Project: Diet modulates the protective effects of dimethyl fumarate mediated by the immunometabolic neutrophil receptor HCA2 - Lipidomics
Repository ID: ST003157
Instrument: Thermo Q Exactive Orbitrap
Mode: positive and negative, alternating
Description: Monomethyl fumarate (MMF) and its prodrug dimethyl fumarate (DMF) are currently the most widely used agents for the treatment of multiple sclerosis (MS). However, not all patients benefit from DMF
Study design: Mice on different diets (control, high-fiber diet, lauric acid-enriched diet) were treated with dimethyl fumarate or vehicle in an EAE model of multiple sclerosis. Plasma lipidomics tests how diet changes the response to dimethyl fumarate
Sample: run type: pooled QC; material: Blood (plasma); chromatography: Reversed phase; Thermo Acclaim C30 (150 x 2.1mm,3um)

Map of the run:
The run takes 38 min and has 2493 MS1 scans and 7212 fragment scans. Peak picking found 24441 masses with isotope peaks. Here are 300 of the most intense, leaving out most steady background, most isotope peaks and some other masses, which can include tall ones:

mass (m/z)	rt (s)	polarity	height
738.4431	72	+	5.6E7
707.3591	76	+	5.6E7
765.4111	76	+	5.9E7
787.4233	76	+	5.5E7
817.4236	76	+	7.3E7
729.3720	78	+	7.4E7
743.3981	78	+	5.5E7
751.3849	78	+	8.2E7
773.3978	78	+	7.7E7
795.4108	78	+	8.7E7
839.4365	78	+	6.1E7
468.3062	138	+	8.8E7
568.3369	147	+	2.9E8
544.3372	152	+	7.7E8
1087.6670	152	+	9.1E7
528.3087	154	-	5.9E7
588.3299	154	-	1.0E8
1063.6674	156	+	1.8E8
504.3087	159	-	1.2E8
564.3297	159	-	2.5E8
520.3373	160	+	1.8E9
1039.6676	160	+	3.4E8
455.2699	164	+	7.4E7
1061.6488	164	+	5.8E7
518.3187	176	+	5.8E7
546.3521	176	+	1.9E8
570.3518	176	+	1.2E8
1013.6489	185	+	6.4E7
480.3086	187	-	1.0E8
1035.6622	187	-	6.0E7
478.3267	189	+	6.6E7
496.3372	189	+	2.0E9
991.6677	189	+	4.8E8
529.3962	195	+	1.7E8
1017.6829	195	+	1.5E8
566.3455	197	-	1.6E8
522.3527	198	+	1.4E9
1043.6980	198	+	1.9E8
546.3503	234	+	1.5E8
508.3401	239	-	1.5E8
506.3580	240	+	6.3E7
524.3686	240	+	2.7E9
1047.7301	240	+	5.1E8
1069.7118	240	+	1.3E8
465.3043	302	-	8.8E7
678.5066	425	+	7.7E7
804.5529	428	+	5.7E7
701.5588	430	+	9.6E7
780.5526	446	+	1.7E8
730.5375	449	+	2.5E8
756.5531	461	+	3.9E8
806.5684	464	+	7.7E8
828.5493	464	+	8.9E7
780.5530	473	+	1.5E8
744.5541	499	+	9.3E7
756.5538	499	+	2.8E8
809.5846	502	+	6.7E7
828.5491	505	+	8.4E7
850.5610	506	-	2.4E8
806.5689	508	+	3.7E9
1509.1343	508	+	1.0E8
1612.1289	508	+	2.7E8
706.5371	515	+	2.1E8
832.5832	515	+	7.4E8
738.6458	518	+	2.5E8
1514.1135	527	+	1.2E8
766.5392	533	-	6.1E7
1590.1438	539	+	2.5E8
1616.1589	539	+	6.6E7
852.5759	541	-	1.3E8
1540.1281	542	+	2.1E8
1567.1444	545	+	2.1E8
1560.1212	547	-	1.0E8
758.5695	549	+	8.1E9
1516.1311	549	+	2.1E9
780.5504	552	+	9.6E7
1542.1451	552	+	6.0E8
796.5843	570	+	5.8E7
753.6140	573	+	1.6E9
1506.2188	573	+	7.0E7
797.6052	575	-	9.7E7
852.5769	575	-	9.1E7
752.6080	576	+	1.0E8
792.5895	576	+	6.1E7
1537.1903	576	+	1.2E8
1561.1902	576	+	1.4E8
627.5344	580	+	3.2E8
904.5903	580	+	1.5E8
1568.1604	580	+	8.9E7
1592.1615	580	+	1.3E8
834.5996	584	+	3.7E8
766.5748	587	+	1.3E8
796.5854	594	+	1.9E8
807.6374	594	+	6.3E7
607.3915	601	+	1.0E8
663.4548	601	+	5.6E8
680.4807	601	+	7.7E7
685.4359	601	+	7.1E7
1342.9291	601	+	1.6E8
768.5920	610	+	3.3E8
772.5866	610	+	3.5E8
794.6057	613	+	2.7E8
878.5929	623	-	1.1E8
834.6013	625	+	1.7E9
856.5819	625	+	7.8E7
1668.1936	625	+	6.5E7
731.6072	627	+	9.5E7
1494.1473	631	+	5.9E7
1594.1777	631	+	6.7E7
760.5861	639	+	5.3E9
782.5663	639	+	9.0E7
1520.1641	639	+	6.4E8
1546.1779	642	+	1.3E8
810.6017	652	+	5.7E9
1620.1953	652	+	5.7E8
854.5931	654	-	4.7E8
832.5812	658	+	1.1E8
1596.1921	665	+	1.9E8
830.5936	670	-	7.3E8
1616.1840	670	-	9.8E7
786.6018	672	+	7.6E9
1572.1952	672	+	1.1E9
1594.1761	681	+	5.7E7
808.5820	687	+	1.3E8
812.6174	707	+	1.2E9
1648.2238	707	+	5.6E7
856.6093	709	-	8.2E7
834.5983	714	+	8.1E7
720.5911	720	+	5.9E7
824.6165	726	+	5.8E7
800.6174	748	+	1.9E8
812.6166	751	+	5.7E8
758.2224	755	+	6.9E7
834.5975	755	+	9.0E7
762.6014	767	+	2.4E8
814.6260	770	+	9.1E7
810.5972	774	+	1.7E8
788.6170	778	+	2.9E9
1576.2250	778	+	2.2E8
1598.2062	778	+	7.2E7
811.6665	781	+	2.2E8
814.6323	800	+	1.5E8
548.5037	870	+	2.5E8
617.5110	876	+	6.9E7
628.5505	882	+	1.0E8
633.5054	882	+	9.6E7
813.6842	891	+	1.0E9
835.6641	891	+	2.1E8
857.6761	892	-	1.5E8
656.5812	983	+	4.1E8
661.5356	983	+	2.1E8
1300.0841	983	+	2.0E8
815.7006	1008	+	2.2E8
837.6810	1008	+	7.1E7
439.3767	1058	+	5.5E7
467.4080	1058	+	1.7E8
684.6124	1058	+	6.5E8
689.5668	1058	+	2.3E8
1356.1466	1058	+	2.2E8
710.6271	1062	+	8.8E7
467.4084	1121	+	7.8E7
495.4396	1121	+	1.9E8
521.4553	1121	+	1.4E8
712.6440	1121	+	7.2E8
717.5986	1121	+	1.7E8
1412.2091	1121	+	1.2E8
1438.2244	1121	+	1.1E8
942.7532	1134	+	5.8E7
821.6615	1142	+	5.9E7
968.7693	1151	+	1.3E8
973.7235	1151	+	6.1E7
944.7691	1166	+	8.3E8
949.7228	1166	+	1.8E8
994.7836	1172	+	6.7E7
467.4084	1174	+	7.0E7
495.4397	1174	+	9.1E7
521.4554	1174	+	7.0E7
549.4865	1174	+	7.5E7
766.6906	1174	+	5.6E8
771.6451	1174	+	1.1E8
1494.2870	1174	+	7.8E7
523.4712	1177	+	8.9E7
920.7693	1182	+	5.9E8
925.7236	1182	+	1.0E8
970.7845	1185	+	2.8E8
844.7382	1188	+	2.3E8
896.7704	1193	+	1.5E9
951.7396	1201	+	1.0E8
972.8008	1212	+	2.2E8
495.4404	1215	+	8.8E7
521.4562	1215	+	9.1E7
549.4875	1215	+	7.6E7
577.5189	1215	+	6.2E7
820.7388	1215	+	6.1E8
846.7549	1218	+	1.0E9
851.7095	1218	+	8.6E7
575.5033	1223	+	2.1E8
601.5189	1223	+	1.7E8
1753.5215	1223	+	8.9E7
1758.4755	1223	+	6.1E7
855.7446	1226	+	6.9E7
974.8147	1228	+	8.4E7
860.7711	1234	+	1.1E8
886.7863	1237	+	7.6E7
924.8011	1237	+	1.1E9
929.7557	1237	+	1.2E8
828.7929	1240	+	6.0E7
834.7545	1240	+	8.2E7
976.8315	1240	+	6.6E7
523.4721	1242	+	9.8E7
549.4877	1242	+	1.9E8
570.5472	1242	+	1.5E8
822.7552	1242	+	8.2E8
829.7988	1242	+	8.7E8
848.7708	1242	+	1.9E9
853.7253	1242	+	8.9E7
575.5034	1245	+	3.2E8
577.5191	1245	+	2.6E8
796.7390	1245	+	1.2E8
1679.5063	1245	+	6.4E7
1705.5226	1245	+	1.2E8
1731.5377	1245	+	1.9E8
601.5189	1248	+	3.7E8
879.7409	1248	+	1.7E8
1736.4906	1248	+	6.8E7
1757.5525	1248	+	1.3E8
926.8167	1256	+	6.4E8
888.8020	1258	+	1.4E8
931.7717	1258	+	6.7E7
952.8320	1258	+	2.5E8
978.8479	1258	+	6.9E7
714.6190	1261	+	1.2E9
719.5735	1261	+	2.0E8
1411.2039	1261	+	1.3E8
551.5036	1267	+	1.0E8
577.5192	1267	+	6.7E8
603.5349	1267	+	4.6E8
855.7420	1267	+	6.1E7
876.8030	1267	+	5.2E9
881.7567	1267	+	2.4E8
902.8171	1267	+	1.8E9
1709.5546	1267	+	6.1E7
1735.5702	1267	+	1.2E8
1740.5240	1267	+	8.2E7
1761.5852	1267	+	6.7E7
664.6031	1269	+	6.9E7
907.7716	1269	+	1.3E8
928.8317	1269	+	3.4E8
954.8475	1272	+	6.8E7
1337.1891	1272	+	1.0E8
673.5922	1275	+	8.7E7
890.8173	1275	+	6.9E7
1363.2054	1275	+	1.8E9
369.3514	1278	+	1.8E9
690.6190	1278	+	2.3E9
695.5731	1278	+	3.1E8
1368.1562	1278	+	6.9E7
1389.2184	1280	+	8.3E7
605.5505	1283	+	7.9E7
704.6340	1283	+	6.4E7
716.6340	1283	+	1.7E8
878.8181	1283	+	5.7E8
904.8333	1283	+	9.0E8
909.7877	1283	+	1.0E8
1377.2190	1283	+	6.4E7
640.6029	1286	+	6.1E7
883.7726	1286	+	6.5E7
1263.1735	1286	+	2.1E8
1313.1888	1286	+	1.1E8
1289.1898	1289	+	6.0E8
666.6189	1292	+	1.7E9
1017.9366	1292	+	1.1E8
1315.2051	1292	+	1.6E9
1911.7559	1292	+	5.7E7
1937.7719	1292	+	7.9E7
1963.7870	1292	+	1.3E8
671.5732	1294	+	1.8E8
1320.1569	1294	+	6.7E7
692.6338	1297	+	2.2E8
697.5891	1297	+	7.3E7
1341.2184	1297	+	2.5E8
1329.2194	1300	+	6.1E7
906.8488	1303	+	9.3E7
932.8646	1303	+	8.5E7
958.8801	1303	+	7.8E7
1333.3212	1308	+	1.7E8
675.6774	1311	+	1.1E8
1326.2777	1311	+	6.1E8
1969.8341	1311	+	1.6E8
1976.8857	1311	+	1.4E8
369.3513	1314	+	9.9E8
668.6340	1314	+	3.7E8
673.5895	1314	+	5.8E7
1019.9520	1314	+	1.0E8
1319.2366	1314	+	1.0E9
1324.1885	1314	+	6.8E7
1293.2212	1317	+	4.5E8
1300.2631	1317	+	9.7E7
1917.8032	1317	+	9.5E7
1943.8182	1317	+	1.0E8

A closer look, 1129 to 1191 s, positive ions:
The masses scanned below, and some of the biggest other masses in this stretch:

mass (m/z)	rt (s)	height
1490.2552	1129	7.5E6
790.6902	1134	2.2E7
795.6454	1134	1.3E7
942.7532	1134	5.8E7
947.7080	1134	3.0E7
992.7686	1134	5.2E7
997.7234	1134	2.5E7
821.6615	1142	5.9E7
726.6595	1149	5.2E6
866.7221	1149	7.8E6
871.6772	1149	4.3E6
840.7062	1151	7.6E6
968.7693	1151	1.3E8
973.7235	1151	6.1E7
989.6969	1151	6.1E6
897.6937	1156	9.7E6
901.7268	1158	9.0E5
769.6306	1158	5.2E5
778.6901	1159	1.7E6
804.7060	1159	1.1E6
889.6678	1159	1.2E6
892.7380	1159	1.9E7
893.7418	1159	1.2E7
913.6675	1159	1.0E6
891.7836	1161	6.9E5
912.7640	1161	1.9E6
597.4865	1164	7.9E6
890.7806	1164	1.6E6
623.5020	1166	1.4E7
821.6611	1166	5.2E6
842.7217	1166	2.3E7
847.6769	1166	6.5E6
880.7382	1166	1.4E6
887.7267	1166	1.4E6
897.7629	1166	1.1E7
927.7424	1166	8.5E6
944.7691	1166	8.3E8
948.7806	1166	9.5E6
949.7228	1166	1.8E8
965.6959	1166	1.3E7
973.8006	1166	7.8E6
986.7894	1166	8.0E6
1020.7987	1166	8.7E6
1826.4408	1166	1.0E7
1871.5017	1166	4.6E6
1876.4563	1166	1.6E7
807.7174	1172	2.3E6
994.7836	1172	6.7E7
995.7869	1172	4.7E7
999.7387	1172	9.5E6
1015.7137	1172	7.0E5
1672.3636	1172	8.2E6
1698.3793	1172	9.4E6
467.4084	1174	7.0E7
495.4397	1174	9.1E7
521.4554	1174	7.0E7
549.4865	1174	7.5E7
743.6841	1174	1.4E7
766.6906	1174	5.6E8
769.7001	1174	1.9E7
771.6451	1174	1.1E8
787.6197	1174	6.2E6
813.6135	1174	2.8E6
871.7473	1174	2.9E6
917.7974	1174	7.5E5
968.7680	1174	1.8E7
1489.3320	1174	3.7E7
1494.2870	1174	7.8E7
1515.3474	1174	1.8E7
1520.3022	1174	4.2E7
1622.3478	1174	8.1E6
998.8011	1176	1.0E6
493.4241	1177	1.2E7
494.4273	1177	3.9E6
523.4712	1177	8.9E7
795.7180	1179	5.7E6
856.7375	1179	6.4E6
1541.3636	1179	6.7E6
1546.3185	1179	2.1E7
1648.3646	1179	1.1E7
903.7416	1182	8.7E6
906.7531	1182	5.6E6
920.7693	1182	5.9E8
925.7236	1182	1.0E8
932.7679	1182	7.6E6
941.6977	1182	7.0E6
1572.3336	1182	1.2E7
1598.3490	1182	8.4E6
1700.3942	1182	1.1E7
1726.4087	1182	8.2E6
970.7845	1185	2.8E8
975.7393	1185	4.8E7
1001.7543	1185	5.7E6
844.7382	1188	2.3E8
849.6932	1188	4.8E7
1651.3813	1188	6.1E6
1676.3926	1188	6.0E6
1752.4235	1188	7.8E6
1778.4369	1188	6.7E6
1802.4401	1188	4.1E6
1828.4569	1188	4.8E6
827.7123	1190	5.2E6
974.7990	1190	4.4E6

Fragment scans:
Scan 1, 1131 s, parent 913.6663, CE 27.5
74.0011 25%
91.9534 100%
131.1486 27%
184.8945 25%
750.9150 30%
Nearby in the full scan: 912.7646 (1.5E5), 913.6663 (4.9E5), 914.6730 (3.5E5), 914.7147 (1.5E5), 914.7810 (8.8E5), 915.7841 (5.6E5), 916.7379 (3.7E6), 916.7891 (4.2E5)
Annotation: The ion is C57H94KO6+. Another ion of the same compound would help confirm this. Much of the strong signal is not assigned to this ion.

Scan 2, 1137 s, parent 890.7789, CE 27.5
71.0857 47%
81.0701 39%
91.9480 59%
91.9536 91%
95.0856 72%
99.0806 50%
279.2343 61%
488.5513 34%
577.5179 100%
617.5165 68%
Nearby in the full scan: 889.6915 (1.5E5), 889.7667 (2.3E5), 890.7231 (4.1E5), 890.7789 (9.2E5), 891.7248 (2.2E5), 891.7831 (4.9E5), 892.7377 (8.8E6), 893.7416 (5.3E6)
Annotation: Ion formula probably C55H104NO7+.
Peak formulas, by exact mass:
71.0857 C5H11+
81.0701 C6H9+
95.0856 C7H11+
99.0806 C6H11O+
279.2343 C18H31O2+
577.5179 C37H69O4+
617.5165 C39H69O5+

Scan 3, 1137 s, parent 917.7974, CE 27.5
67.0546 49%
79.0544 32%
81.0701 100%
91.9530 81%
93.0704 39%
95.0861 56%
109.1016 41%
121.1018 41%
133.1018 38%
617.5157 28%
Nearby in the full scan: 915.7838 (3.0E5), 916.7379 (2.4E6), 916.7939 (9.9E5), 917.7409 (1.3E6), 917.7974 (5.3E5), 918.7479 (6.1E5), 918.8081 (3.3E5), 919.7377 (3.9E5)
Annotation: Ion formula probably C57H106NO7+. What was isolated is the M+1 isotope of that ion. Estimated probability 0.76. The spectrum may be mixed.

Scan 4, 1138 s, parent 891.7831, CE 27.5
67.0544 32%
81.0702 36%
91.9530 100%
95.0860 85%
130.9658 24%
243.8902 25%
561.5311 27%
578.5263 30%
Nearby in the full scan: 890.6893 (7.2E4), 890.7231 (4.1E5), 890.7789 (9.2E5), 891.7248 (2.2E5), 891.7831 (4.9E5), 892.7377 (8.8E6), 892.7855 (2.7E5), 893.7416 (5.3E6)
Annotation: The ion is C55H104NO7+. Estimated probability 0.96. Likely class: Glycerolipids. What was isolated is the M+1 isotope of that ion.

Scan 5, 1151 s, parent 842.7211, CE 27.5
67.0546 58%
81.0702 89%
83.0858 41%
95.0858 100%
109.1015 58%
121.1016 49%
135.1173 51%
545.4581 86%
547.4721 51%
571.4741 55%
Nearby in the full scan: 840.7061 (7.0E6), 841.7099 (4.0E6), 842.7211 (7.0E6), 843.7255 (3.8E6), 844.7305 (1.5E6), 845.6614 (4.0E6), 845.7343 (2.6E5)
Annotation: triacylglycerol; TG 50:5; C53H92O6; [M+NH4]+.
Peak formulas, by exact mass:
67.0546 C5H7+
81.0702 C6H9+
83.0858 C6H11+
95.0858 C7H11+
109.1015 C8H13+
121.1016 C9H13+
135.1173 C10H15+
545.4581 C35H61O4+
547.4721 C35H63O4+
571.4741 C37H63O4+

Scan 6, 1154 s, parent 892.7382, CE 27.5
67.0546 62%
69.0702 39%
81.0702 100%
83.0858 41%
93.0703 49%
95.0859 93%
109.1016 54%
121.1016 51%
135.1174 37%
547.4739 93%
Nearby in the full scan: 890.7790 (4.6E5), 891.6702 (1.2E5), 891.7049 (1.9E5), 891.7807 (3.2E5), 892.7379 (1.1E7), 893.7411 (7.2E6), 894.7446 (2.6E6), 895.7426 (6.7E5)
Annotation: This mass peaks at the same time as that of scan 1, and together they fit one molecule, C57H94O6, as [M+K]+ there and [M+NH4]+ here. triacylglycerol; TG 54:8; C57H94O6; [M+NH4]+.
Peak formulas, by exact mass:
67.0546 C5H7+
69.0702 C5H9+
81.0702 C6H9+
83.0858 C6H11+
93.0703 C7H9+
95.0859 C7H11+
109.1016 C8H13+
121.1016 C9H13+
135.1174 C10H15+
547.4739 C35H63O4+

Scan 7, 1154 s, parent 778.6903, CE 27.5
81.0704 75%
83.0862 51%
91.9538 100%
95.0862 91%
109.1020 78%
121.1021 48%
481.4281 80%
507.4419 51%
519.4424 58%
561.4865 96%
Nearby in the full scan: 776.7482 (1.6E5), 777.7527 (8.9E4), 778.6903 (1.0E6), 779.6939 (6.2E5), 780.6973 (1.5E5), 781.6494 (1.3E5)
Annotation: The ion is C48H92NO6+. Estimated probability 0.99. Likely class: Glycerolipids.
Peak formulas, by exact mass:
81.0704 C6H9+
83.0862 C6H11+
95.0862 C7H11+
109.1020 C8H13+
121.1021 C9H13+
481.4281 C30H57O4+
507.4419 C32H59O4+
519.4424 C33H59O4+
561.4865 C36H65O4+

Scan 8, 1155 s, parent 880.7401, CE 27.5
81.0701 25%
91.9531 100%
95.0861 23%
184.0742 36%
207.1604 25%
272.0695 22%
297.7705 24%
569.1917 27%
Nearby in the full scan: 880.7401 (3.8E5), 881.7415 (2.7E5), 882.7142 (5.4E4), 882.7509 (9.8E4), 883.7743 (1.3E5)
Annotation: Low-mass fragments fit 95.0861 C7H11+, 81.0701 C6H9+. Formula: undetermined. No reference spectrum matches.

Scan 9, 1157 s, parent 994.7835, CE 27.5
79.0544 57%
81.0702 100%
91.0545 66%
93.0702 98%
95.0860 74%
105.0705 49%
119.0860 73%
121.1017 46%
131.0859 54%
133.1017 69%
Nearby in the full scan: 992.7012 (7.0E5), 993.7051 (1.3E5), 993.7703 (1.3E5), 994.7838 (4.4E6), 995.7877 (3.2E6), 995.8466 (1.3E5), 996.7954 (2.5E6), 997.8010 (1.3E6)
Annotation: Ion formula probably C65H104NO6+.
Peak formulas, by exact mass:
79.0544 C6H7+
81.0702 C6H9+
91.0545 C7H7+
93.0702 C7H9+
95.0860 C7H11+
105.0705 C8H9+
119.0860 C9H11+
121.1017 C9H13+
131.0859 C10H11+
133.1017 C10H13+

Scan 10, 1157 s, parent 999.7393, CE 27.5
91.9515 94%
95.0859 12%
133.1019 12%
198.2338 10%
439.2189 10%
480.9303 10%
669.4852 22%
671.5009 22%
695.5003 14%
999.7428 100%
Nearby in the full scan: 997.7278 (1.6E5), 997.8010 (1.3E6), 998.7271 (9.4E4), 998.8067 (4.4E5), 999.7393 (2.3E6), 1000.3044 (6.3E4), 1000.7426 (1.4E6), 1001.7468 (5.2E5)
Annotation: Elutes with scan 9, and together they fit one molecule, C65H100O6, as [M+NH4]+ there and [M+Na]+ here. So this ion is probably C65H100NaO6+.

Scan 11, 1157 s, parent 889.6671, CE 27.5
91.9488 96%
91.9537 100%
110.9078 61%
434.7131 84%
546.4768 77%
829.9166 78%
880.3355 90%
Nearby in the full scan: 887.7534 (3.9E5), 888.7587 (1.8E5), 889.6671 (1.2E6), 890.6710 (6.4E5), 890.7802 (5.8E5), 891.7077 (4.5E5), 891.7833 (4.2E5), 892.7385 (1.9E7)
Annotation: The ion is C55H94KO6+. Another ion of the same compound would help confirm this. Much of the strong signal is not assigned to this ion.

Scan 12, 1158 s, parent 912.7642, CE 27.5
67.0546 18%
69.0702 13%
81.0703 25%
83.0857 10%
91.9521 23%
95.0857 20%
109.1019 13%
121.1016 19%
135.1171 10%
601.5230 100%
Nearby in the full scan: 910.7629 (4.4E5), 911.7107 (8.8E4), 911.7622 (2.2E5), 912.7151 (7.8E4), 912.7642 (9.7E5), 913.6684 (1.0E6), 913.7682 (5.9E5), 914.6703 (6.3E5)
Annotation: Ion formula probably C57H102NO7+.
Peak formulas, by exact mass:
67.0546 C5H7+
69.0702 C5H9+
81.0703 C6H9+
83.0857 C6H11+
95.0857 C7H11+
109.1019 C8H13+
121.1016 C9H13+
135.1171 C10H15+
601.5230 C39H69O4+

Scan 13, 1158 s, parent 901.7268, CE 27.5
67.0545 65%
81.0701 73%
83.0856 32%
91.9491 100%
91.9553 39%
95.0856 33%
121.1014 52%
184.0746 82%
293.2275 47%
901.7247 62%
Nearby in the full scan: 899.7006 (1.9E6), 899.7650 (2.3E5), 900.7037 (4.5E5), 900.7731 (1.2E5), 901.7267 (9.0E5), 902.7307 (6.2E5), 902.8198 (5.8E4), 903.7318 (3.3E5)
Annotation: Low-mass fragments fit 121.1014 C9H13+, 95.0856 C7H11+, 83.0856 C6H11+, 81.0701 C6H9+, 67.0545 C5H7+. Formula: undetermined. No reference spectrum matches.

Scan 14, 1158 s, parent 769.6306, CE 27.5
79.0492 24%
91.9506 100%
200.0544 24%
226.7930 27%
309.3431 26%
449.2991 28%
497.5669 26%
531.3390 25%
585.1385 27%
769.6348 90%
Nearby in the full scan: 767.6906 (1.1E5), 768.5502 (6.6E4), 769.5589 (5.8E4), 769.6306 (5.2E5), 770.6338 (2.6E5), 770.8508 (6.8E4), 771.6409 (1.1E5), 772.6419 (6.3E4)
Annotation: The ion is C47H86NaO6+. Another ion of the same compound would help confirm this. Much of the strong signal is not assigned to this ion.

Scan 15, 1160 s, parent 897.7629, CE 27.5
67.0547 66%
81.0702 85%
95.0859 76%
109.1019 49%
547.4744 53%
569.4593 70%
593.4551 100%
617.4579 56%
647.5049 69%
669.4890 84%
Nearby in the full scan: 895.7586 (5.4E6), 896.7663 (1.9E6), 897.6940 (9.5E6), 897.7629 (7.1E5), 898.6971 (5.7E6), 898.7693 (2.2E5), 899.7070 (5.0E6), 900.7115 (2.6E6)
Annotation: The ion is C56H101N2O6+. Another ion of the same compound would help confirm this. Estimated probability 0.91.
Peak formulas, by exact mass:
67.0547 C5H7+
81.0702 C6H9+
95.0859 C7H11+
109.1019 C8H13+
547.4744 C35H63O4+
569.4593 C37H61O4+
593.4551 C34H61N2O6+
617.4579 C36H61N2O6+
647.5049 C38H67N2O6+

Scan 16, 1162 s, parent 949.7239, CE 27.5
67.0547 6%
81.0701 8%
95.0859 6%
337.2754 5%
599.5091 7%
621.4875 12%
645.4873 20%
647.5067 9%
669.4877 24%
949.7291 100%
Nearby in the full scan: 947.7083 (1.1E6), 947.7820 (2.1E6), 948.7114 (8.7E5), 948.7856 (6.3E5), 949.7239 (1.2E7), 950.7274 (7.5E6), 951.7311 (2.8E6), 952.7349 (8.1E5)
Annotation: Ion formula probably C61H98NaO6+.
Peak formulas, by exact mass:
67.0547 C5H7+
81.0701 C6H9+
95.0859 C7H11+
337.2754 C21H37O3+
599.5091 C39H67O4+
949.7291 C61H98NaO6+ (precursor)

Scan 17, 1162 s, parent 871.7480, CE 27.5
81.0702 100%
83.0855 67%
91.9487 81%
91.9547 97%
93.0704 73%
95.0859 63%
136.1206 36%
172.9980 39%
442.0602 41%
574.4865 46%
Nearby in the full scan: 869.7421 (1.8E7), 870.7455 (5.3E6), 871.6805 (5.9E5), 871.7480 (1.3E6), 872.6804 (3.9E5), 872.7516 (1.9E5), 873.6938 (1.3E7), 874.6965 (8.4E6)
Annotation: The ion is C54H99N2O6+. Another ion of the same compound would help confirm this. Estimated probability 0.93.
Peak formulas, by exact mass:
81.0702 C6H9+
83.0855 C6H11+
93.0704 C7H9+
95.0859 C7H11+
574.4865 C36H64NO4+

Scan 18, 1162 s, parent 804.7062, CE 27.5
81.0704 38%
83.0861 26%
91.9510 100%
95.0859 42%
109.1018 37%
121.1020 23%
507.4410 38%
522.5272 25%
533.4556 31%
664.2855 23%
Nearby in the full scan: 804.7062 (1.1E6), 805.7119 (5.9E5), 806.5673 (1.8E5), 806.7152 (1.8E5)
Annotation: The ion is C50H94NO6+. Estimated probability 0.99. Likely class: Glycerolipids.
Peak formulas, by exact mass:
81.0704 C6H9+
83.0861 C6H11+
95.0859 C7H11+
109.1018 C8H13+
121.1020 C9H13+
507.4410 C32H59O4+
522.5272 C34H68NO2+
533.4556 C34H61O4+

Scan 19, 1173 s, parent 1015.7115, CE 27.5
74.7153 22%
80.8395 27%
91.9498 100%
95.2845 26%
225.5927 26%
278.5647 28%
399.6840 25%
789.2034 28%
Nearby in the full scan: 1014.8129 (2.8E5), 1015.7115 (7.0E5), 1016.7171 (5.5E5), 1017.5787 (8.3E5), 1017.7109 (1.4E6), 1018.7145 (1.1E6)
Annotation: This mass peaks at the same time as that of scan 9, and together they fit one molecule, C65H100O6, as [M+NH4]+ there and [M+K]+ here. So this ion is probably C65H100KO6+.

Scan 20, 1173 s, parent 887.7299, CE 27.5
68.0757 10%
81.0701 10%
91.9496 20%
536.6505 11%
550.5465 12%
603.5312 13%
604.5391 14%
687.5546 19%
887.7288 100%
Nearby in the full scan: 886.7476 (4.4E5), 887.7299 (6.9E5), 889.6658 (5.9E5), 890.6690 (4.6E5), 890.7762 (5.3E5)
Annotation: Ion C53H100NaO8+, likely [M+Na]+ of C53H100O8; structure open. Another ion of the same compound would help confirm this. Estimated probability 0.74.
Peak formulas, by exact mass:
81.0701 C6H9+
603.5312 C37H72NaO4+
687.5546 C41H76NaO6+
887.7288 C53H100NaO8+ (precursor)

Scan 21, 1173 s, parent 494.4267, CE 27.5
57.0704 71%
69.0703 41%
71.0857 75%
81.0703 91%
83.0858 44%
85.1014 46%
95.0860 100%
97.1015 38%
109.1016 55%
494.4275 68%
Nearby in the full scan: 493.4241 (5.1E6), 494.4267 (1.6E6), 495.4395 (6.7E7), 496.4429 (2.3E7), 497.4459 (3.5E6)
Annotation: Ion formula probably C31H57O4+.

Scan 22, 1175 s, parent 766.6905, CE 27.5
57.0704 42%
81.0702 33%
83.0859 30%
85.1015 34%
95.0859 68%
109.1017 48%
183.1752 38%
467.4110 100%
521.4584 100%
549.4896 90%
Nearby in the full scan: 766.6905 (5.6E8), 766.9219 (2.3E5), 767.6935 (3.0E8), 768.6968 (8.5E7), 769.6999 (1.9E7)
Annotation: triacylglycerol; TG 44:1; C47H88O6; [M+NH4]+. Sum composition; the individual chains are not resolved.
Peak formulas, by exact mass:
57.0704 C4H9+
81.0702 C6H9+
83.0859 C6H11+
85.1015 C6H13+
95.0859 C7H11+
109.1017 C8H13+
183.1752 C12H23O+
467.4110 C29H55O4+
521.4584 C33H61O4+
549.4896 C35H65O4+

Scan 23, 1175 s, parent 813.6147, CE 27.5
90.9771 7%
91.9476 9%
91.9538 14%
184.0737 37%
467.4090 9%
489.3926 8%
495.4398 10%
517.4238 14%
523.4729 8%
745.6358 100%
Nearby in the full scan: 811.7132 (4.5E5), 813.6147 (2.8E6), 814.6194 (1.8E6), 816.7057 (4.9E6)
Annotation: Formula: undetermined. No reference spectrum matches.

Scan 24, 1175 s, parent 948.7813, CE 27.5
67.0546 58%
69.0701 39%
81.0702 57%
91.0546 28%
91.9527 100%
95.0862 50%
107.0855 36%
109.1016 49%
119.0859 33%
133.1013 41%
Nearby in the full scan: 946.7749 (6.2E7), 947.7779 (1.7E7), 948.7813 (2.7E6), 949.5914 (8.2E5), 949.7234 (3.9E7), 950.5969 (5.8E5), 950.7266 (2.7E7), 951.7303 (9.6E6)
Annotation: Low-mass fragments fit 133.1013 C10H13+, 119.0859 C9H11+, 109.1016 C8H13+, 107.0855 C8H11+, 95.0862 C7H11+, 91.0546 C7H7+, 81.0702 C6H9+, 69.0701 C5H9+, 67.0546 C5H7+. Possible markers: 91.0546 (benzyl or tropylium). Formula: undetermined. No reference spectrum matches.

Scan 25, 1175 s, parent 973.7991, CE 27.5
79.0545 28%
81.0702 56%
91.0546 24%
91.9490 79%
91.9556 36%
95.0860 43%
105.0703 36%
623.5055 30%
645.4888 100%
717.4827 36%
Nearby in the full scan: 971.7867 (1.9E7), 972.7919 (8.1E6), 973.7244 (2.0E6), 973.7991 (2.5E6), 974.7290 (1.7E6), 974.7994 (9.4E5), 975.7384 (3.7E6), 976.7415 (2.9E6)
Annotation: Ion formula probably C62H105N2O6+. Another ion of the same compound would help confirm this. Estimated probability 0.62.
Peak formulas, by exact mass:
79.0545 C6H7+
81.0702 C6H9+
91.0546 C7H7+
95.0860 C7H11+
105.0703 C8H9+

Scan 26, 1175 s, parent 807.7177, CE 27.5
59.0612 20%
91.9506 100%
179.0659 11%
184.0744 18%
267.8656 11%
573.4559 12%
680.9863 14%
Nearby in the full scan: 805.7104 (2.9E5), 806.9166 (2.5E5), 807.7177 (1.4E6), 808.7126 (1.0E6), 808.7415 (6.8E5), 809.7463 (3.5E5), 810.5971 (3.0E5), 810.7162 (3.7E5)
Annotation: Ion formula probably C49H95N2O6+. Another ion of the same compound would help confirm this. Much of the strong signal is not assigned to this ion.

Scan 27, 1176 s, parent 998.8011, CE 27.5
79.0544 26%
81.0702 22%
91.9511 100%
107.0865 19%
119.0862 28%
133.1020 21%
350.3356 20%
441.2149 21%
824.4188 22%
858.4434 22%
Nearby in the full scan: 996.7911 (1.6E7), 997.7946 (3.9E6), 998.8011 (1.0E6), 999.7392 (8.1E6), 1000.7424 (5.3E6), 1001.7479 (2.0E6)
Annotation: Low-mass fragments fit 133.1020 C10H13+, 119.0862 C9H11+, 107.0865 C8H11+, 81.0702 C6H9+, 79.0544 C6H7+. Formula: undetermined. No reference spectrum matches.

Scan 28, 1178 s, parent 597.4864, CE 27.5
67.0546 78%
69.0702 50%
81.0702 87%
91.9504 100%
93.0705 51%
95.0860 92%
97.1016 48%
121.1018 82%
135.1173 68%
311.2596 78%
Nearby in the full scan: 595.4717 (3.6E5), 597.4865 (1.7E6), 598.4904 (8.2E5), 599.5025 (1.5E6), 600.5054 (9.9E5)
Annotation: Low-mass fragments fit 135.1173 C10H15+, 121.1018 C9H13+, 97.1016 C7H13+, 95.0860 C7H11+, 93.0705 C7H9+, 81.0702 C6H9+, 69.0702 C5H9+, 67.0546 C5H7+. Formula: undetermined. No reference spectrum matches.

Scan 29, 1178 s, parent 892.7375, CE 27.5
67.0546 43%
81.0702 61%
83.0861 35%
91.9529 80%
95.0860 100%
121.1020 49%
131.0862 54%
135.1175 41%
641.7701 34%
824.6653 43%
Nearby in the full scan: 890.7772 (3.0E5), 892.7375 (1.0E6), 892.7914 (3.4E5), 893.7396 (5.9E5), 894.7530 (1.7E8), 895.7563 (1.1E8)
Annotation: This mass peaks at the same time as that of scan 1, and the two masses fit one molecule, C57H94O6, as [M+K]+ there and [M+NH4]+ here. So this ion is probably C57H98NO6+.
Peak formulas, by exact mass:
67.0546 C5H7+
81.0702 C6H9+
83.0861 C6H11+
95.0860 C7H11+
121.1020 C9H13+
131.0862 C10H11+
135.1175 C10H15+
824.6653 C56H88O4+•

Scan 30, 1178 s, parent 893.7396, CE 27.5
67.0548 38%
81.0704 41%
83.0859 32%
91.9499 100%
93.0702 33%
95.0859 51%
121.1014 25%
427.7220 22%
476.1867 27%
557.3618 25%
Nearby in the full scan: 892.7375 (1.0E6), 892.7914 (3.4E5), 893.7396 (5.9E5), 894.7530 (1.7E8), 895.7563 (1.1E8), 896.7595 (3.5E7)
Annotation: Ion formula probably C57H98NO6+. What was isolated is the M+1 isotope of that ion. Estimated probability 0.73.

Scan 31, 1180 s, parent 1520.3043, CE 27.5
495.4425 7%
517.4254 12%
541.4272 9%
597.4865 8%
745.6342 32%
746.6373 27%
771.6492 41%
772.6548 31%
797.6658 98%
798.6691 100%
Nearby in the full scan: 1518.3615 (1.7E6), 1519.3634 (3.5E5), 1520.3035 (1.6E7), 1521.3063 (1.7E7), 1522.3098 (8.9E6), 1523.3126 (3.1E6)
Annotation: Comes out with scan 22, and together they fit one molecule, C47H88O6, as [M+NH4]+ there and [2M+Na]+ here. So this ion is probably C94H176NaO12+.

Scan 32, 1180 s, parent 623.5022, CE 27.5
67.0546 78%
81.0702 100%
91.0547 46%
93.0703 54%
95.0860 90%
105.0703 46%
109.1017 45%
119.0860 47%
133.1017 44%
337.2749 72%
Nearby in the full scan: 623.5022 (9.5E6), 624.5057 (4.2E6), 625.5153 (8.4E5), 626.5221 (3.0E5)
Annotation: Ion formula probably C41H67O4+.
Peak formulas, by exact mass:
67.0546 C5H7+
81.0702 C6H9+
91.0547 C7H7+
93.0703 C7H9+
95.0860 C7H11+
105.0703 C8H9+
109.1017 C8H13+
119.0860 C9H11+
133.1017 C10H13+
337.2749 C21H37O3+

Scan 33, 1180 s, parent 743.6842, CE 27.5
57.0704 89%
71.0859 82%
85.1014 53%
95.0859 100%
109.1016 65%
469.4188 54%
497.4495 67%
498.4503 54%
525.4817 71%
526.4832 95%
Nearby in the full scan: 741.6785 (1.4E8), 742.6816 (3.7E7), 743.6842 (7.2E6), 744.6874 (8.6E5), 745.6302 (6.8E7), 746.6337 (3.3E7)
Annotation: Low-mass fragments fit 109.1016 C8H13+, 95.0859 C7H11+, 85.1014 C6H13+, 71.0859 C5H11+, 57.0704 C4H9+. Formula: undetermined. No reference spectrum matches.

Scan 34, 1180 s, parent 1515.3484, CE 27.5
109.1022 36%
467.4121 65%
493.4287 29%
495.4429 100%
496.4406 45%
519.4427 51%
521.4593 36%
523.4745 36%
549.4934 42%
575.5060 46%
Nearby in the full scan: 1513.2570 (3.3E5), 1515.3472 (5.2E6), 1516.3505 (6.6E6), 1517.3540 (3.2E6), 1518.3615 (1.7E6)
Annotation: Elutes with scan 22, and together they fit one molecule, C47H88O6, as [M+NH4]+ there and [2M+NH4]+ here. That would make the ion C94H180NO12+.
Peak formulas, by exact mass:
109.1022 C8H13+
467.4121 C29H55O4+
493.4287 C31H57O4+
495.4429 C31H59O4+
496.4406 C30H58NO4+
519.4427 C33H59O4+

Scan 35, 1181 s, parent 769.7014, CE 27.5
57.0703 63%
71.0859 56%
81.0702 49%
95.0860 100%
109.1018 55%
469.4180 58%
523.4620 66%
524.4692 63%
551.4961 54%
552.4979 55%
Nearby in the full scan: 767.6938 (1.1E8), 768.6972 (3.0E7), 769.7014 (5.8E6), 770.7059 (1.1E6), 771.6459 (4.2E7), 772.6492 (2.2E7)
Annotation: Low-mass fragments fit 109.1018 C8H13+, 95.0860 C7H11+, 81.0702 C6H9+, 71.0859 C5H11+, 57.0703 C4H9+. Formula: undetermined. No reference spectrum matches.

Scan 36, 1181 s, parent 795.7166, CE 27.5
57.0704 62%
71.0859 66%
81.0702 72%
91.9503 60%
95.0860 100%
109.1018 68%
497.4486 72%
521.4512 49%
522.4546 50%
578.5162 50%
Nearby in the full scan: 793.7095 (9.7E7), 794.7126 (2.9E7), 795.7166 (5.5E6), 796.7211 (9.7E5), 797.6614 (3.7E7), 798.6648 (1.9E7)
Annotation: Ion formula probably C48H95N2O6+. Another ion of the same compound would help confirm this. Estimated probability 0.73.
Peak formulas, by exact mass:
57.0704 C4H9+
71.0859 C5H11+
81.0702 C6H9+
95.0860 C7H11+
109.1018 C8H13+
521.4512 C28H61N2O6+
522.4546 C32H60NO4+
578.5162 C36H68NO4+

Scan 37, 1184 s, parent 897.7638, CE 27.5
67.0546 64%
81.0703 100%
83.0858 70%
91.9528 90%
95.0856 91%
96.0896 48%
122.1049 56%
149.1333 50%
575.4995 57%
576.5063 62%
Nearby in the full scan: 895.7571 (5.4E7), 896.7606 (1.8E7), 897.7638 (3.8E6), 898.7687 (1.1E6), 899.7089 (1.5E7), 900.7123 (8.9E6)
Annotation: Ion formula probably C56H101N2O6+. Another ion of the same compound would help confirm this. Estimated probability 0.79.
Peak formulas, by exact mass:
67.0546 C5H7+
81.0703 C6H9+
83.0858 C6H11+
95.0856 C7H11+
149.1333 C11H17+
575.4995 C32H67N2O6+

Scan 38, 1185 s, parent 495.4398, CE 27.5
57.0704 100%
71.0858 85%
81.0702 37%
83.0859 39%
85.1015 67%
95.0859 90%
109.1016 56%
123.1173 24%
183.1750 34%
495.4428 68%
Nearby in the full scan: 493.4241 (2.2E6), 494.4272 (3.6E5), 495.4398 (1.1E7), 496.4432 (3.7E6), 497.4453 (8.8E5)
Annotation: Ion formula probably C31H59O4+.
Peak formulas, by exact mass:
57.0704 C4H9+
71.0858 C5H11+
81.0702 C6H9+
83.0859 C6H11+
85.1015 C6H13+
95.0859 C7H11+
109.1016 C8H13+
123.1173 C9H15+
183.1750 C12H23O+
495.4428 C31H59O4+ (precursor)

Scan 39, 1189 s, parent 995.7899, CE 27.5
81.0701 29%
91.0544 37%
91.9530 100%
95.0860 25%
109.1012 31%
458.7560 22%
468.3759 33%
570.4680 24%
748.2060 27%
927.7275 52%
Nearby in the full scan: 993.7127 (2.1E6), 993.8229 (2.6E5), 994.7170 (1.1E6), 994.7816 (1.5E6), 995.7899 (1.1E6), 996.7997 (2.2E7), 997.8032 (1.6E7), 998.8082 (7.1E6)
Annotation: Ion formula probably C65H104NO6+. What was isolated is the M+1 isotope of that ion. Estimated probability 0.64.

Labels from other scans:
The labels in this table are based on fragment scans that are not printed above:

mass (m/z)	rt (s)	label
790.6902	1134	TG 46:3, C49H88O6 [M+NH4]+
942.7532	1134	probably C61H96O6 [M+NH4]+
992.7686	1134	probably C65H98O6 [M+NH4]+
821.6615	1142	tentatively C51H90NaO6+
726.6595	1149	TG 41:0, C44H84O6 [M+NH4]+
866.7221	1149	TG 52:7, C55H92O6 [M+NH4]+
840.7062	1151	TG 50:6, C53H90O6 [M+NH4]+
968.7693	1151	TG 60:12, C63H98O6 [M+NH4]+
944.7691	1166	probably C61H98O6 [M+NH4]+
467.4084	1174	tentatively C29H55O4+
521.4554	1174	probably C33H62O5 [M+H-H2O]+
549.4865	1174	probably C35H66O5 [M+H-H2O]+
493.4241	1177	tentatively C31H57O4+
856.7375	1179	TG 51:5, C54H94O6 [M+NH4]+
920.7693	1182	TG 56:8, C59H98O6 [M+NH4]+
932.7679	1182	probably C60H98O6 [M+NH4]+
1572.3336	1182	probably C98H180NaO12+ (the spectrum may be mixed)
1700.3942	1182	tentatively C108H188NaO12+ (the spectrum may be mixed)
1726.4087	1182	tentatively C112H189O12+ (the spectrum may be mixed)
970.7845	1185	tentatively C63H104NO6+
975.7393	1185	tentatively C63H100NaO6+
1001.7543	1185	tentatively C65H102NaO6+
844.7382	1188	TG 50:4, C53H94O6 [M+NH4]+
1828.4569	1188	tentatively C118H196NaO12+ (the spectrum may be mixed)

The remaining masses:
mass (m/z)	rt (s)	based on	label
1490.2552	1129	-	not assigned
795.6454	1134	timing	probably [M+Na]+ of the molecule that gives 790.6902 (TG 46:3)
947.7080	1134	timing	probably [M+Na]+ of the molecule that gives 942.7532 (C61H96O6)
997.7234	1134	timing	probably [M+Na]+ of the molecule that gives 992.7686 (C65H98O6)
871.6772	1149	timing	probably [M+Na]+ of the molecule that gives 866.7221 (TG 52:7)
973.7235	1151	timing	probably [M+Na]+ of the molecule that gives 968.7693 (TG 60:12)
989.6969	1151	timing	probably [M+K]+ of the molecule that gives 968.7693 (TG 60:12)
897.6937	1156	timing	probably [M+Na]+ of the molecule that gives 892.7380 (TG 54:8)
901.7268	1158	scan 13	not assigned
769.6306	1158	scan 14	probably C47H86NaO6+ (the spectrum may be mixed)
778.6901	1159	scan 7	C48H92NO6+
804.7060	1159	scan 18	C50H94NO6+
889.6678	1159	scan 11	probably C55H94KO6+ (the spectrum may be mixed)
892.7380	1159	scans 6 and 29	TG 54:8, C57H94O6 [M+NH4]+
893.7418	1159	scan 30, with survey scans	probably an isotope peak of 892.7380
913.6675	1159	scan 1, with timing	probably [M+K]+ of the molecule that gives 892.7380 (TG 54:8)
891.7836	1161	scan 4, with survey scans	probably an isotope peak of 890.7806
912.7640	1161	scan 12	tentatively C57H102NO7+
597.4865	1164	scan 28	not assigned
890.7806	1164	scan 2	tentatively C55H104NO7+
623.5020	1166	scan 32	tentatively C41H67O4+
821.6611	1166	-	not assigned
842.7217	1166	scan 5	TG 50:5, C53H92O6 [M+NH4]+
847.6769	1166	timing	probably [M+Na]+ of the molecule that gives 842.7217 (TG 50:5)
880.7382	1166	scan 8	not assigned
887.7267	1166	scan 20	probably C53H100O8 [M+Na]+
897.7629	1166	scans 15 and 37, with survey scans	probably an isotope peak of 894.7534, and not the ion that its scan alone suggests
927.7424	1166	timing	probably [M+H]+ of the molecule that gives 944.7691 (C61H98O6)
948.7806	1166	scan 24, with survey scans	probably an isotope peak of 944.7691
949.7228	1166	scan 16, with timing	probably [M+Na]+ of the molecule that gives 944.7691 (C61H98O6)
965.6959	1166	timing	probably [M+K]+ of the molecule that gives 944.7691 (C61H98O6)
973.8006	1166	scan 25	tentatively C62H105N2O6+
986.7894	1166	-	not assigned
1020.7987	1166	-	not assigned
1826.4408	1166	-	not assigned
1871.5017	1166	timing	probably [2M+NH4]+ of the molecule that gives 944.7691 (C61H98O6)
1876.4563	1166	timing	probably [2M+Na]+ of the molecule that gives 944.7691 (C61H98O6)
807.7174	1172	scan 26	tentatively C49H95N2O6+ (the spectrum may be mixed)
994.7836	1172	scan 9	tentatively C65H104NO6+, which with 999.7387 and 1015.7137 fits [M+NH4]+ of C65H100O6
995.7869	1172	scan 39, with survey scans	probably an isotope peak of 994.7836
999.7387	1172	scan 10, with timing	probably [M+Na]+ of the molecule that gives 994.7836 (tentatively C65H100O6)
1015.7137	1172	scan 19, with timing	probably [M+K]+ of the molecule that gives 994.7836 (tentatively C65H100O6)
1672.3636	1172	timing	probably [2M+Na]+ of the molecule that gives 842.7217 (TG 50:5)
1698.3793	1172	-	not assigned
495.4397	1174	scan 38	tentatively C31H59O4+
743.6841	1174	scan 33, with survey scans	probably an isotope peak of 740.6754
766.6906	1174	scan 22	TG 44:1, C47H88O6 [M+NH4]+
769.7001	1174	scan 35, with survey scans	probably an isotope peak of 766.6906
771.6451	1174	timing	probably [M+Na]+ of the molecule that gives 766.6906 (TG 44:1)
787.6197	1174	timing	probably [M+K]+ of the molecule that gives 766.6906 (TG 44:1)
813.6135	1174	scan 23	not assigned
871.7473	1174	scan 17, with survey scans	probably an isotope peak of 868.7372, and not the ion that its scan alone suggests
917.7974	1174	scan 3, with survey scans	probably an isotope peak of 916.7945
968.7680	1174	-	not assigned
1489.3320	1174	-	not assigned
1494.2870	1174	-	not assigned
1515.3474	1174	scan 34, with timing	probably [2M+NH4]+ of the molecule that gives 766.6906 (TG 44:1)
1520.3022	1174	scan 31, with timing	probably [2M+Na]+ of the molecule that gives 766.6906 (TG 44:1)
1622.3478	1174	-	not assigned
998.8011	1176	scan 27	not assigned
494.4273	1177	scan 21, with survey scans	probably an isotope peak of 493.4241
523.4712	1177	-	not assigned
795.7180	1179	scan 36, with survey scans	probably an isotope peak of 792.7062, and not the ion that its scan alone suggests
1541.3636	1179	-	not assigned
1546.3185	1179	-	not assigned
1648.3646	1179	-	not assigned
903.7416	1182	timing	probably [M+H]+ of the molecule that gives 920.7693 (TG 56:8)
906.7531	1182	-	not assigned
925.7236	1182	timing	probably [M+Na]+ of the molecule that gives 920.7693 (TG 56:8)
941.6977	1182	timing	probably [M+K]+ of the molecule that gives 920.7693 (TG 56:8)
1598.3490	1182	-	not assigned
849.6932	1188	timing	probably [M+Na]+ of the molecule that gives 844.7382 (TG 50:4)
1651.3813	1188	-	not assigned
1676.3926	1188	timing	probably [2M+Na]+ of the molecule that gives 844.7382 (TG 50:4)
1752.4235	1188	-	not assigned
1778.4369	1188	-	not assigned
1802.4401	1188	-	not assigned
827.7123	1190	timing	probably [M+H]+ of the molecule that gives 844.7382 (TG 50:4)
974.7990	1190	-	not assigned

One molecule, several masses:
- At 1134 s, 2 masses probably come from one molecule, TG 46:3 (C49H88O6): 790.6902 [M+NH4]+ and 795.6454 [M+Na]+.
- At 1134 s, 2 masses probably come from one molecule, C61H96O6: 942.7532 [M+NH4]+ and 947.7080 [M+Na]+.
- At 1134 s, 2 masses probably come from one molecule, C65H98O6: 992.7686 [M+NH4]+ and 997.7234 [M+Na]+.
- At 1149 s, 2 masses probably come from one molecule, TG 52:7 (C55H92O6): 866.7221 [M+NH4]+ and 871.6772 [M+Na]+.
- At 1151 s, 3 masses probably come from one molecule, TG 60:12 (C63H98O6): 968.7693 [M+NH4]+, 973.7235 [M+Na]+ and 989.6969 [M+K]+.
- At 1159 s, 3 masses probably come from one molecule, TG 54:8 (C57H94O6): 892.7380 [M+NH4]+, 897.6937 [M+Na]+ and 913.6675 [M+K]+.
- At 1166 s, 3 masses probably come from one molecule, TG 50:5 (C53H92O6): 842.7217 [M+NH4]+, 847.6769 [M+Na]+ and 1672.3636 [2M+Na]+.
- At 1166 s, 6 masses probably come from one molecule, C61H98O6: 944.7691 [M+NH4]+, 927.7424 [M+H]+, 949.7228 [M+Na]+, 965.6959 [M+K]+, 1876.4563 [2M+Na]+ and 1871.5017 [2M+NH4]+.
- At 1172 s, 3 masses probably come from one molecule, C65H100O6: 994.7836 [M+NH4]+, 999.7387 [M+Na]+ and 1015.7137 [M+K]+.
- At 1174 s, 5 masses probably come from one molecule, TG 44:1 (C47H88O6): 766.6906 [M+NH4]+, 771.6451 [M+Na]+, 787.6197 [M+K]+, 1520.3022 [2M+Na]+ and 1515.3474 [2M+NH4]+.
- At 1182 s, 4 masses probably come from one molecule, TG 56:8 (C59H98O6): 920.7693 [M+NH4]+, 903.7416 [M+H]+, 925.7236 [M+Na]+ and 941.6977 [M+K]+.
- At 1188 s, 4 masses probably come from one molecule, TG 50:4 (C53H94O6): 844.7382 [M+NH4]+, 827.7123 [M+H]+, 849.6932 [M+Na]+ and 1676.3926 [2M+Na]+.